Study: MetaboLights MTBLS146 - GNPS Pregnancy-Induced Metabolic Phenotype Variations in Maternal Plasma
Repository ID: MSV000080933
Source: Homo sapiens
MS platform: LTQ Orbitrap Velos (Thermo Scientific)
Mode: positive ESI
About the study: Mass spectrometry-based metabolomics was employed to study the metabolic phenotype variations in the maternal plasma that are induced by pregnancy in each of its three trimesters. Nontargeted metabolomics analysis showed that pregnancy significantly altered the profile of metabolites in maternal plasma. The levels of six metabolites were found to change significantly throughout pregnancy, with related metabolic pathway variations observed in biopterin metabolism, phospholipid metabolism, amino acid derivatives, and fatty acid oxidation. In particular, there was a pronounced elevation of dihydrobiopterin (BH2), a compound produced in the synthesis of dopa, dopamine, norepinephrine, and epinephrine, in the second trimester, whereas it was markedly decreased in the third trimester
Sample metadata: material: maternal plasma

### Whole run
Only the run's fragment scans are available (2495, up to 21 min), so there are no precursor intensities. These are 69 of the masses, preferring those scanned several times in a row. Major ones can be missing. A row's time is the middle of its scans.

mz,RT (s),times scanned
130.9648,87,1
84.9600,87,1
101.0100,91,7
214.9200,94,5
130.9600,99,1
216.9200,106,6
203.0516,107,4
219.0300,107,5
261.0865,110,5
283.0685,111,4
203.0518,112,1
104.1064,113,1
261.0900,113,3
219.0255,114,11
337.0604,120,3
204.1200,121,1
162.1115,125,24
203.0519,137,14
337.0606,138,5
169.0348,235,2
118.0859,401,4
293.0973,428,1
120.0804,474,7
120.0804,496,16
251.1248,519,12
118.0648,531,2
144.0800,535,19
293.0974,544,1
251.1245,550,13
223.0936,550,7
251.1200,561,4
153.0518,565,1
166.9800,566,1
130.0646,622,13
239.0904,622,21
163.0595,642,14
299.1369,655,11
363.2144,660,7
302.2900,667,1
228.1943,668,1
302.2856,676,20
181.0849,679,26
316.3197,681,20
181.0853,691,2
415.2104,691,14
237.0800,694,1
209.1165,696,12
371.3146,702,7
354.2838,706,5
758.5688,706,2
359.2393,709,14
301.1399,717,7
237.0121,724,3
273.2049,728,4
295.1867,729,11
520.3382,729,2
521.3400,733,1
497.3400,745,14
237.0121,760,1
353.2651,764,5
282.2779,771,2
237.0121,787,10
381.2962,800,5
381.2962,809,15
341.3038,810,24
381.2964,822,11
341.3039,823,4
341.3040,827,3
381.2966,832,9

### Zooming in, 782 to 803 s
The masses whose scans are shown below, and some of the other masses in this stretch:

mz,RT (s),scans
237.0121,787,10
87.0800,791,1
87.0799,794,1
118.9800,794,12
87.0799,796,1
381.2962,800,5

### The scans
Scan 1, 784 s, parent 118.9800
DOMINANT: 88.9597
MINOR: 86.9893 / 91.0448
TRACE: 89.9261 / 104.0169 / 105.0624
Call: Reads as inorganic or metal-containing ion. This scan alone may not settle the call. Confidence 0.78.

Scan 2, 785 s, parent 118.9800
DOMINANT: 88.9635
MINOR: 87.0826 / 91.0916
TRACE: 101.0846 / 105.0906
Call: Reads as inorganic or metal-containing ion. This scan alone may not settle the call. Confidence 0.78.

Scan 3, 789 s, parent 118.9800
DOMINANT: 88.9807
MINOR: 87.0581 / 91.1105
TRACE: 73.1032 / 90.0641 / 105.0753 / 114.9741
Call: Reads as inorganic or metal-containing ion. Confidence 0.80.

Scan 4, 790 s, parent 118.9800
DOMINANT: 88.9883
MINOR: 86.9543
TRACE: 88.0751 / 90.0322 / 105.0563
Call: Reads as inorganic or metal-containing ion. This scan alone may not settle the call. Confidence 0.78.

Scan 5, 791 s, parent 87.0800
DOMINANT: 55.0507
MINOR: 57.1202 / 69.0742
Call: Best ion formula, uncertain: C5H11O+. This scan alone may not settle the call. Much of the strong signal is not assigned to this ion.

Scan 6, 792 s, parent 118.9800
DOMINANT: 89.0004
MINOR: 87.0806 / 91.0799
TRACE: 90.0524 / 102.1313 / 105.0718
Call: Reads as inorganic or metal-containing ion. This scan alone may not settle the call. Confidence 0.78.

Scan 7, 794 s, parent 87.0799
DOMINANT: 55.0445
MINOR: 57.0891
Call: Best ion formula, uncertain: C5H11O+. Much of the strong signal is not assigned to this ion.

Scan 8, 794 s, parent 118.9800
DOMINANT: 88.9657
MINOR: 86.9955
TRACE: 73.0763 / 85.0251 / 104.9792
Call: Reads as inorganic or metal-containing ion. This scan alone may not settle the call. Confidence 0.78.

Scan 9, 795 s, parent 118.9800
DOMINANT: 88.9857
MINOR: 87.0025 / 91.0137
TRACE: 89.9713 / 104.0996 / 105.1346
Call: Reads as inorganic or metal-containing ion. This scan alone may not settle the call. Confidence 0.78.

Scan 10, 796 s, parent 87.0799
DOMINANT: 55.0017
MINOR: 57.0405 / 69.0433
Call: Best ion formula, uncertain: C5H11O+. This scan alone may not settle the call. Much of the strong signal is not assigned to this ion.

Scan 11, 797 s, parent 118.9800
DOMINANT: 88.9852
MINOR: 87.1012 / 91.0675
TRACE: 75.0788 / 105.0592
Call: Reads as inorganic or metal-containing ion. This scan alone may not settle the call. Confidence 0.78.

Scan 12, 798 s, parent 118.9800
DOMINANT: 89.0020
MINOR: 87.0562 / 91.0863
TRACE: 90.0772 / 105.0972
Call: Reads as inorganic or metal-containing ion. This scan alone may not settle the call. Confidence 0.78.

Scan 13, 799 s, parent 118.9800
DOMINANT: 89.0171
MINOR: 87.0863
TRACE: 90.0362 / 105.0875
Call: Reads as inorganic or metal-containing ion. This scan alone may not settle the call. Confidence 0.78.

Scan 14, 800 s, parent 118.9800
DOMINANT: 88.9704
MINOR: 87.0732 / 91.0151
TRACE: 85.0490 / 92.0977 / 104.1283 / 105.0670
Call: Reads as inorganic or metal-containing ion. This scan alone may not settle the call. Confidence 0.78.

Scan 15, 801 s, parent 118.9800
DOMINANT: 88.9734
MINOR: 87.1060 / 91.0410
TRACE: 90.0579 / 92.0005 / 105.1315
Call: Reads as inorganic or metal-containing ion. This scan alone may not settle the call. Confidence 0.78.

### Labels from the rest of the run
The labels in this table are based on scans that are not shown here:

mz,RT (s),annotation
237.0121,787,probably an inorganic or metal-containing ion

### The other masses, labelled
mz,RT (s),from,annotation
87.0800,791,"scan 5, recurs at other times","tentatively C5H11O+ (the spectrum may be mixed) (perhaps background, or a peak's tail)"
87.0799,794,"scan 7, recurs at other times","tentatively C5H11O+ (the spectrum may be mixed) (perhaps background, or a peak's tail)"
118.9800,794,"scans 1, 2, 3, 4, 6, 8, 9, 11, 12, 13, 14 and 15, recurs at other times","probably an inorganic or metal-containing ion (perhaps background, or a peak's tail)"
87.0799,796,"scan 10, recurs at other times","tentatively C5H11O+ (the spectrum may be mixed) (perhaps background, or a peak's tail)"
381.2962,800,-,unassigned